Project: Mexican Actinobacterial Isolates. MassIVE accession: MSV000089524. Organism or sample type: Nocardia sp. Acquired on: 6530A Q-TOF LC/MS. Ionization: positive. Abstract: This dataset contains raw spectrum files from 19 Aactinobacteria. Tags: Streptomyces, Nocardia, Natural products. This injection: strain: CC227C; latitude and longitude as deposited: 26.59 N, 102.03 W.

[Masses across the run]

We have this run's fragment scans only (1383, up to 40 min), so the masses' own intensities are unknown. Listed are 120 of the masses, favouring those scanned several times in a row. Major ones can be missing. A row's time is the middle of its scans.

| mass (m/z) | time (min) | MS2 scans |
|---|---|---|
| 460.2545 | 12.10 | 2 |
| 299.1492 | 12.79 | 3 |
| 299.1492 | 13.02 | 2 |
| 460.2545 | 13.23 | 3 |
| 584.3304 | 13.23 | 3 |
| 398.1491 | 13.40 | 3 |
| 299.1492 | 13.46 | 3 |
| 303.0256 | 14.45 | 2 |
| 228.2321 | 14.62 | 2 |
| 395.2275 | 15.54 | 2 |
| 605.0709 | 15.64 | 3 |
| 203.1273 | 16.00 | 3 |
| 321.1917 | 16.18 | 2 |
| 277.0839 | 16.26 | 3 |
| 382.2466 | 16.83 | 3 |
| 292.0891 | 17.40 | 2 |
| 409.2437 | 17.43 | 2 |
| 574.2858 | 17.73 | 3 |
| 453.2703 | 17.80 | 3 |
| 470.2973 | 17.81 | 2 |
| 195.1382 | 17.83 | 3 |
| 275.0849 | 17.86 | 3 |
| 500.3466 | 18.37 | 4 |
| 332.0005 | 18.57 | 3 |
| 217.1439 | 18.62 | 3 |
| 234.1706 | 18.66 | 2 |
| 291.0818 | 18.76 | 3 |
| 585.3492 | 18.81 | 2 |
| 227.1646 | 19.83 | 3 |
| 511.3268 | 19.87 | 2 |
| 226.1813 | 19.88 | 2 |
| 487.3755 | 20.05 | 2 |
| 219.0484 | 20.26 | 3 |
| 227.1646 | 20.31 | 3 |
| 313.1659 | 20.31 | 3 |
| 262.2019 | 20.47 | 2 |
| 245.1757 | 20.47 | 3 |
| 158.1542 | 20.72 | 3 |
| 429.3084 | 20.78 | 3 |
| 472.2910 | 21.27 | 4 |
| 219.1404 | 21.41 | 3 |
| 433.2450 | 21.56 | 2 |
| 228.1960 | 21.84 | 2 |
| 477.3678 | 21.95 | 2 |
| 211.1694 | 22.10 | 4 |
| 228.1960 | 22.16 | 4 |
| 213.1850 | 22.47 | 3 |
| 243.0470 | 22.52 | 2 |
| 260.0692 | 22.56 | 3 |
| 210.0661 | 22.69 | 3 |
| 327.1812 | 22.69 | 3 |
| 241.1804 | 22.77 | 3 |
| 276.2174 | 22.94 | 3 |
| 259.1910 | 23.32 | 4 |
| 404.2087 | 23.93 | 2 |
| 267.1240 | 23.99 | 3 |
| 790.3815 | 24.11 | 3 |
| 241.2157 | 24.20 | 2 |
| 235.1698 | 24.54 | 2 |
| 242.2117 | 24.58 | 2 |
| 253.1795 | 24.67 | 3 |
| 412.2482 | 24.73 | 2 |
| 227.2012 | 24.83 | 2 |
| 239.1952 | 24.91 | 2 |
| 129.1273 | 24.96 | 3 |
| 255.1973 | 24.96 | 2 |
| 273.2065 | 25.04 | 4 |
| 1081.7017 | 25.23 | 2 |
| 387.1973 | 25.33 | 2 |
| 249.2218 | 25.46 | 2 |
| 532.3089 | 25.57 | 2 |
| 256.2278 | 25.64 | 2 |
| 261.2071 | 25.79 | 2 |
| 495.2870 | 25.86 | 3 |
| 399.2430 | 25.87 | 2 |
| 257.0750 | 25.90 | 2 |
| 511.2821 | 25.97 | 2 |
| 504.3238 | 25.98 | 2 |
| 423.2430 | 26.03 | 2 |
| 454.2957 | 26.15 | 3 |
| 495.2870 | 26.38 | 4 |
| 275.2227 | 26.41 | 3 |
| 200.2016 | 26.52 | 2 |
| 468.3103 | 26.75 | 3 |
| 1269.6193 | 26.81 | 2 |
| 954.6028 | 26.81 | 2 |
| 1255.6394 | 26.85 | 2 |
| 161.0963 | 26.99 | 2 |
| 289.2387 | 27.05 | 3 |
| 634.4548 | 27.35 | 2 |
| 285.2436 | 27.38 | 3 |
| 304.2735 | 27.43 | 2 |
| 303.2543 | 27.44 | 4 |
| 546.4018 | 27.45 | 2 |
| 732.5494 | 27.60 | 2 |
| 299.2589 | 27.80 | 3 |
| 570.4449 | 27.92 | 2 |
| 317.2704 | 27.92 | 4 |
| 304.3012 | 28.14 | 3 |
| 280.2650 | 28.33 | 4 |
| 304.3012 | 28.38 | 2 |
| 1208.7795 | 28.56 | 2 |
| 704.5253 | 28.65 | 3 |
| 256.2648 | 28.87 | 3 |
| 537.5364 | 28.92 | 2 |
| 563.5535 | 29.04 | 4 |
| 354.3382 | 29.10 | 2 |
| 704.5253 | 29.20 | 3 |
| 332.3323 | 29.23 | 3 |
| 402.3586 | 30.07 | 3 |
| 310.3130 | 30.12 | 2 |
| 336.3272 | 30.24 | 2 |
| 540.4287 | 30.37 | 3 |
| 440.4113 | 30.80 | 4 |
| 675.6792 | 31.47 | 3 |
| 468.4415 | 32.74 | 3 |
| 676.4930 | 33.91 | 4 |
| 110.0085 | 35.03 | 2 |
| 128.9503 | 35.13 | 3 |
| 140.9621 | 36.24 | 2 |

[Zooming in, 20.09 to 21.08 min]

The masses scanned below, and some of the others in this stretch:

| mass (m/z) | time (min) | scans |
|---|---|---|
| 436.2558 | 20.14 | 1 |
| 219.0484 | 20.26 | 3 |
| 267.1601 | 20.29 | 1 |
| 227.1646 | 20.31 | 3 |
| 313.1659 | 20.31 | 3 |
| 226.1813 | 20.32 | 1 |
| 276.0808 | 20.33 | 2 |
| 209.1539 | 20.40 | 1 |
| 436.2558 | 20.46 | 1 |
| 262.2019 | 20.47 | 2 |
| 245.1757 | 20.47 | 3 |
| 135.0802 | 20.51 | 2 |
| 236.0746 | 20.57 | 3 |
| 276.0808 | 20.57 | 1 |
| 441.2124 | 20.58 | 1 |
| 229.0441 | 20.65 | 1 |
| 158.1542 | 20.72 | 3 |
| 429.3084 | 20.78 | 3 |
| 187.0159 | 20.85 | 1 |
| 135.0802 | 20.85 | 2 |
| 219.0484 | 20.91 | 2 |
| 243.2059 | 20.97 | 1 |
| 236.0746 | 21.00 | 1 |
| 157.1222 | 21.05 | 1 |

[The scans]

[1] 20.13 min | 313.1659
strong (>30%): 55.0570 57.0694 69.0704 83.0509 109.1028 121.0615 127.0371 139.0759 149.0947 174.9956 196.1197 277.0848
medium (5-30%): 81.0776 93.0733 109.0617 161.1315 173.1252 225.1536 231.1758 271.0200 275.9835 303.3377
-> By mass alone: 109.1028 C8H13+, 83.0509 C5H7O+, 69.0704 C5H9+, 57.0694 C4H9+. Tentative formulas, best first: C17H21N4O2+, score 0.28. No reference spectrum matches.

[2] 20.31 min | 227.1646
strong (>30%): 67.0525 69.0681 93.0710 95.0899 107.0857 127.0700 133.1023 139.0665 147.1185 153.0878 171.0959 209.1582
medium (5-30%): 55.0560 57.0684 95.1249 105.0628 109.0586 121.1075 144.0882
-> Best ion formula, uncertain: C13H23O3+. Much of the strong signal is not assigned to this ion.

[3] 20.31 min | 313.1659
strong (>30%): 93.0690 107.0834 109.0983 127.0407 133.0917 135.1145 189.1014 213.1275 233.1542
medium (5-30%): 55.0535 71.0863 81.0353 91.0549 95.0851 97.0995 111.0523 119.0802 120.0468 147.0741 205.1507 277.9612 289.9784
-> By mass alone: 97.0995 C7H13+, 81.0353 C5H5O+, 71.0863 C5H11+, 55.0535 C4H7+. No confident formula. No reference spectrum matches.

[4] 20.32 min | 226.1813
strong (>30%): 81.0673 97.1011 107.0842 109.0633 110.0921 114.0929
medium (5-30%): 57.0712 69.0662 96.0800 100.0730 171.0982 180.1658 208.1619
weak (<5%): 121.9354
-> Best ion formula, uncertain: C13H24NO2+.
Peak assignments: m/z 114.0929 C6H12NO+ (loss of C7H12O) | m/z 109.0633 C7H9O+ (loss of C6H15NO) | m/z 107.0842 C8H11+ (loss of C5H13NO2) | m/z 97.1011 C7H13+ (loss of C6H11NO2) | m/z 96.0800 C6H10N+ (loss of C7H14O2) | m/z 57.0712 C4H9+ (loss of C9H15NO2)

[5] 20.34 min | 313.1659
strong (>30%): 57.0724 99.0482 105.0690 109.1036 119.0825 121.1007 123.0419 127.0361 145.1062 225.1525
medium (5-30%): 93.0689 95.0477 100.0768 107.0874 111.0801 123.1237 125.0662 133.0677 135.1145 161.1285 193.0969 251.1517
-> No confident formula. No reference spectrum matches.

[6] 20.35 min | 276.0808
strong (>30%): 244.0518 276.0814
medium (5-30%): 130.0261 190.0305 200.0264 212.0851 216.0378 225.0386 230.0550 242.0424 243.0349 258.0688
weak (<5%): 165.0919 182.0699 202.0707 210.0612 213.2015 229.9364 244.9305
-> Likely Collismycin A, COc1cc(-c2ccccn2)nc(C=NO)c1SC (C13H13N3O2S, [M+H]+).
Chance of each structure for C13H13N3O2S [M+H]+: Collismycin A, COc1cc(-c2ccccn2)nc(C=NO)c1SC 0.81 | none of these 0.19
Peak assignments: m/z 276.0814 C13H14N3O2S+ (precursor) | m/z 258.0688 C13H12N3OS+ (loss of H2O) | m/z 244.0518 C12H10N3OS+ (loss of CH4O) | m/z 200.0264 C10H6N3S+ (loss of C3H8O2) | m/z 190.0305 C10H8NOS+ (loss of C3H6N2O)

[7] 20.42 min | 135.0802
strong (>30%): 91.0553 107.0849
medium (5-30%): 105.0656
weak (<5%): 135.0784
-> Likely formula C9H10O ([M+H]+, ion C9H11O+). Class: Benzene and substituted derivatives.
Chance of each structure for C9H10O [M+H]+: 3,4-Dimethylbenzaldehyde, Cc1ccc(C=O)cc1C 0.15 | 2,4-Dimethylbenzaldehyde, Cc1ccc(C=O)c(C)c1 0.07 | 3,5-Dimethylbenzaldehyde, Cc1cc(C)cc(C=O)c1 0.04 | none of these 0.74
Peak assignments: m/z 135.0784 C9H11O+ (precursor) | m/z 107.0849 C8H11+ (loss of CO) | m/z 91.0553 C7H7+ (loss of C2H4O)

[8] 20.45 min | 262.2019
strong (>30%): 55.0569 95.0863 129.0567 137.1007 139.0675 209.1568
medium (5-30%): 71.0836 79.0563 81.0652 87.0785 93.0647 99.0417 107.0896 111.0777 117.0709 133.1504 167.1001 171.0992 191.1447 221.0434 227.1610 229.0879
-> The ion is C13H28NO4+. This ion alone may not settle the call. Much of the strong signal is not assigned to this ion.

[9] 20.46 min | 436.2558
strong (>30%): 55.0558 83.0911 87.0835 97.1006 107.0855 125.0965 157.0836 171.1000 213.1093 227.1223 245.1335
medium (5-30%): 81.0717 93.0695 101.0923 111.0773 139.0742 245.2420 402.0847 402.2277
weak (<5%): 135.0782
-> By mass alone: 97.1006 C7H13+, 55.0558 C4H7+. No confident formula. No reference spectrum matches.

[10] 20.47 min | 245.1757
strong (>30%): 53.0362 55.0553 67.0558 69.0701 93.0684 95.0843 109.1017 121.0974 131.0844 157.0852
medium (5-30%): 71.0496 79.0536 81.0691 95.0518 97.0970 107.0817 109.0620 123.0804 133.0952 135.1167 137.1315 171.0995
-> Likely formula C13H24O4 ([M+H]+, ion C13H25O4+).
Peak assignments: m/z 171.0995 C9H15O3+ (loss of C4H10O) | m/z 157.0852 C8H13O3+ (loss of C5H12O) | m/z 137.1315 C10H17+ (loss of C3H8O4) | m/z 135.1167 C10H15+ | m/z 131.0844 C10H11+ | m/z 123.0804 C8H11O+ | m/z 109.1017 C8H13+ (loss of C5H12O4) | m/z 95.0843 C7H11+ (loss of C6H14O4) | m/z 93.0684 C7H9+ | m/z 81.0691 C6H9+ (loss of C7H16O4) | m/z 79.0536 C6H7+ | m/z 71.0496 C4H7O+ (loss of C9H18O3) | m/z 69.0701 C5H9+ (loss of C8H16O4) | m/z 67.0558 C5H7+ (loss of C8H18O4) | m/z 55.0553 C4H7+ (loss of C9H18O4)

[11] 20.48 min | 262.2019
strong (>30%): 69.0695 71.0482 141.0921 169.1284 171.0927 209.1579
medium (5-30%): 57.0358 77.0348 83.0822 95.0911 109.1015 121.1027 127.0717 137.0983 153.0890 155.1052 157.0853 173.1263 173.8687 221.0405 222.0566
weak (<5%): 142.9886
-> Best ion formula, uncertain: C13H28NO4+. Much of the strong signal is not assigned to this ion.

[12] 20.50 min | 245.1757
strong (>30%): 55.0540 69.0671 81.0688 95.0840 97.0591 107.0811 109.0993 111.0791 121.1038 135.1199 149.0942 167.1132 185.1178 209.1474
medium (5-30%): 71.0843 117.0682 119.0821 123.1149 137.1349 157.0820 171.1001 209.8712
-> Best ion formula, uncertain: C13H25O4+.
Peak assignments: m/z 185.1178 C10H17O3+ (loss of C3H8O) | m/z 171.1001 C9H15O3+ (loss of C4H10O) | m/z 149.0942 C10H13O+ | m/z 123.1149 C9H15+ (loss of C4H10O4) | m/z 117.0682 C9H9+ | m/z 111.0791 C7H11O+ (loss of C6H14O3) | m/z 109.0993 C8H13+ (loss of C5H12O4) | m/z 95.0840 C7H11+ (loss of C6H14O4) | m/z 81.0688 C6H9+ (loss of C7H16O4) | m/z 71.0843 C5H11+ (loss of C8H14O4) | m/z 55.0540 C4H7+ (loss of C9H18O4)

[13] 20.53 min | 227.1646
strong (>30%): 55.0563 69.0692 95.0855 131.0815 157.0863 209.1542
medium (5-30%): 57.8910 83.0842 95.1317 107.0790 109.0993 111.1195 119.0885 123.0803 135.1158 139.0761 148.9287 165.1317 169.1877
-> Best ion formula, uncertain: C13H23O3+.
Peak assignments: m/z 209.1542 C13H21O2+ (loss of H2O) | m/z 157.0863 C8H13O3+ (loss of C5H10) | m/z 139.0761 C8H11O2+ (loss of C5H12O) | m/z 135.1158 C10H15+ (loss of C3H8O3) | m/z 123.0803 C8H11O+ (loss of C5H12O2) | m/z 109.0993 C8H13+ (loss of C5H10O3) | m/z 95.0855 C7H11+ (loss of C6H12O3) | m/z 83.0842 C6H11+ (loss of C7H12O3) | m/z 69.0692 C5H9+ (loss of C8H14O3)

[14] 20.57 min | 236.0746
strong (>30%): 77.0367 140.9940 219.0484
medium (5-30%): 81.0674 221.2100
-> Best ion formula, uncertain: C12H14NO2S+. This ion alone may not settle the call.
Peak assignments: m/z 219.0484 C12H11O2S+ (loss of NH3) | m/z 77.0367 C6H5+ (loss of C6H9NO2S)

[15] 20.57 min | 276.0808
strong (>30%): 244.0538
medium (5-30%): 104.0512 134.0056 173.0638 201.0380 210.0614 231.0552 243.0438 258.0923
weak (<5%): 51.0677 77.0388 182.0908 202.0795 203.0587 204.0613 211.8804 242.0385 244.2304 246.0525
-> Likely Collismycin A, COc1cc(-c2ccccn2)nc(C=NO)c1SC (C13H13N3O2S, [M+H]+).
Chance of each structure for C13H13N3O2S [M+H]+: Collismycin A, COc1cc(-c2ccccn2)nc(C=NO)c1SC 0.81 | none of these 0.19
Peak assignments: m/z 244.0538 C12H10N3OS+ (loss of CH4O) | m/z 201.0380 C12H9OS+ (loss of CH5N3O) | m/z 134.0056 C7H4NS+ (loss of C6H10N2O2)

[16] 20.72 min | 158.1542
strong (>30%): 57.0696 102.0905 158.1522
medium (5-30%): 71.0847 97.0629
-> Likely formula C9H19NO ([M+H]+, ion C9H20NO+).
Chance of each structure for C9H19NO [M+H]+: N,N-dibutylformamide, CCCCN(C=O)CCCC 0.14 | N-tert-butyl-2,2-dimethylpropanamide, CC(C)(C)NC(=O)C(C)(C)C 0.07 | none of these 0.79
Peak assignments: m/z 158.1522 C9H20NO+ (precursor) | m/z 102.0905 C5H12NO+ (loss of C4H8) | m/z 71.0847 C5H11+ (loss of C4H9NO) | m/z 57.0696 C4H9+ (loss of C5H11NO)

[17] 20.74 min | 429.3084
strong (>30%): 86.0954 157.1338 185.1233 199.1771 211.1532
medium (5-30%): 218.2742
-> Likely formula C21H40N4O5 ([M+H]+, ion C21H41N4O5+). Class: Polypeptides.
Chance of each structure for C21H40N4O5 [M+H]+: CC(C)CC(NC(=O)C(CC(C)C)NC(=O)C(CC(C)C)NC(=O)C(C)N)C(=O)O (in silico) 0.09 | CCC(C)C(NC(=O)C(CC(C)C)NC(=O)C(CC(C)C)NC(=O)C(C)N)C(=O)O (in silico) 0.03 | none of these 0.88
Peak assignments: m/z 211.1532 C10H19N4O+ | m/z 157.1338 C8H17N2O+ | m/z 86.0954 C5H12N+

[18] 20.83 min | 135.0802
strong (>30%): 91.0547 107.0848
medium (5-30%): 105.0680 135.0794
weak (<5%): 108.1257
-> Likely formula C9H10O ([M+H]+, ion C9H11O+). Class: Benzene and substituted derivatives.
Chance of each structure for C9H10O [M+H]+: 3,4-Dimethylbenzaldehyde, Cc1ccc(C=O)cc1C 0.15 | 2,4-Dimethylbenzaldehyde, Cc1ccc(C=O)c(C)c1 0.07 | 3,5-Dimethylbenzaldehyde, Cc1cc(C)cc(C=O)c1 0.04 | none of these 0.74
Peak assignments: m/z 135.0794 C9H11O+ (precursor) | m/z 107.0848 C8H11+ (loss of CO) | m/z 105.0680 C8H9+ (loss of CH2O) | m/z 91.0547 C7H7+ (loss of C2H4O)

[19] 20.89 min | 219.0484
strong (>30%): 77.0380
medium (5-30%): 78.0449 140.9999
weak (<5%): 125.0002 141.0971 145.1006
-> C12H10O2S, seen as [M+H]+; assigned to Diphenylsulfone, O=S(=O)(c1ccccc1)c1ccccc1.
Chance of each structure for C12H10O2S [M+H]+: Diphenylsulfone, O=S(=O)(c1ccccc1)c1ccccc1 0.91 | none of these 0.09
Peak assignments: m/z 140.9999 C6H5O2S+ from *S(=O)(=O)c1ccccc1 | m/z 77.0380 C6H5+ phenyl

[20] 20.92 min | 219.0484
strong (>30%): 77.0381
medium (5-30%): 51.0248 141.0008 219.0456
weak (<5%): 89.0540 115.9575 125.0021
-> [M+H]+ of C12H10O2S: Diphenylsulfone, O=S(=O)(c1ccccc1)c1ccccc1, or an isomer much like it. Class: Benzene and substituted derivatives.
Chance of each structure for C12H10O2S [M+H]+: Diphenylsulfone, O=S(=O)(c1ccccc1)c1ccccc1 0.46 | none of these 0.54
Peak assignments: m/z 219.0456 C12H11O2S+ (precursor) | m/z 141.0008 C6H5O2S+ (loss of C6H6) | m/z 77.0381 C6H5+ (loss of C6H6O2S)

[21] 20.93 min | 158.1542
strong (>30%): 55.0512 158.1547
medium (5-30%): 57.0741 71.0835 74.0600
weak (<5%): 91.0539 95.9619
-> Likely formula C9H19NO ([M+H]+, ion C9H20NO+).

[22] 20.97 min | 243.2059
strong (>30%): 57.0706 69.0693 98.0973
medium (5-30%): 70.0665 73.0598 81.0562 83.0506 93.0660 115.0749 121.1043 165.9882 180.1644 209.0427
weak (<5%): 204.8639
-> Tentative formulas, best first: C13H27N2O2+, score 0.62. If right, neutral C13H26N2O2, [M+H]+. Under C13H27N2O2+: assigned product ions: 115.0749 C6H11O2+, 98.0973 C6H12N+, 93.0660 C2H9N2O2+, 83.0506 C5H7O+, 70.0665 C4H8N+, 69.0693 C5H9+, 57.0706 C4H9+. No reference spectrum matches.

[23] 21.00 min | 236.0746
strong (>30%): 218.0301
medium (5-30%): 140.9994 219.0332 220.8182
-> Best ion formula, uncertain: C12H14NO2S+. Much of the strong signal is not assigned to this ion.

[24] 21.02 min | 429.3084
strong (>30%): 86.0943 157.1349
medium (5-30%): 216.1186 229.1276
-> Likely formula C21H40N4O5 ([M+H]+, ion C21H41N4O5+). A better scan would help confirm this.
Peak assignments: m/z 229.1276 C9H17N4O3+ | m/z 157.1349 C8H17N2O+

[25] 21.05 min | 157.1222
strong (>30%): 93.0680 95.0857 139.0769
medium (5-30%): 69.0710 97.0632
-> Likely formula C9H16O2 ([M+H]+, ion C9H17O2+).
Chance of each structure for C9H16O2 [M+H]+: Allyl hexanoate, C=CCOC(=O)CCCCC 0.34 | Hept-trans-2-en-1-yl acetate, CCCCC=CCOC(C)=O 0.06 | none of these 0.60
Peak assignments: m/z 97.0632 C6H9O+ (loss of C3H8O) | m/z 95.0857 C7H11+ (loss of C2H6O2) | m/z 93.0680 C7H9+ | m/z 69.0710 C5H9+ (loss of C4H8O2)

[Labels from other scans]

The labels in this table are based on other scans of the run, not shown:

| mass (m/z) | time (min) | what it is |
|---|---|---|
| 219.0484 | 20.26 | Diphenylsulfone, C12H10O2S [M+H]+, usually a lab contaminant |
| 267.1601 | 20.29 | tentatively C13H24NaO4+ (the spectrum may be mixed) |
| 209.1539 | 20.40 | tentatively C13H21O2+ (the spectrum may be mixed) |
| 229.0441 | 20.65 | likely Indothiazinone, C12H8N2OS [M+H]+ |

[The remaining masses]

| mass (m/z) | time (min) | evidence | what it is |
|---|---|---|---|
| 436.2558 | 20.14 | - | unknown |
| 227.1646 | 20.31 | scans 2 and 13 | tentatively C13H23O3+ (the spectrum may be mixed) |
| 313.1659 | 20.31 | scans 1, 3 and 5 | unknown |
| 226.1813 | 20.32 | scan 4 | tentatively C13H24NO2+ |
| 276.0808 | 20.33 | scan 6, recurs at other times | likely Collismycin A, C13H13N3O2S [M+H]+ (perhaps background, or a peak's tail) |
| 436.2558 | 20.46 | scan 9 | unknown |
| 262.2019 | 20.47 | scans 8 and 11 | probably C13H28NO4+ (the spectrum may be mixed) |
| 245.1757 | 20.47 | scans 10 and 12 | probably C13H24O4 [M+H]+ |
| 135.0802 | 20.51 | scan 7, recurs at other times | probably C9H10O [M+H]+ (perhaps background, or a peak's tail) |
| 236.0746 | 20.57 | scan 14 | tentatively C12H14NO2S+ |
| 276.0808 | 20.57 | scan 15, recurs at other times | likely Collismycin A, C13H13N3O2S [M+H]+ (perhaps background, or a peak's tail) |
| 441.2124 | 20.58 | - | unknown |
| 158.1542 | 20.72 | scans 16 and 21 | probably C9H19NO [M+H]+ |
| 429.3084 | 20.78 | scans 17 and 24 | probably C21H40N4O5 [M+H]+ |
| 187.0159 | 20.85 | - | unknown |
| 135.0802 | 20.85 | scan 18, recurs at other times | probably C9H10O [M+H]+ (perhaps background, or a peak's tail) |
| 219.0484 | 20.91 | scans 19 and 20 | Diphenylsulfone, C12H10O2S [M+H]+, usually a lab contaminant |
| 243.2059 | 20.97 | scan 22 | unknown |
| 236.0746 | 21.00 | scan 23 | tentatively C12H14NO2S+ (the spectrum may be mixed) |
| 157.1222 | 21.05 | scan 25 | probably C9H16O2 [M+H]+ |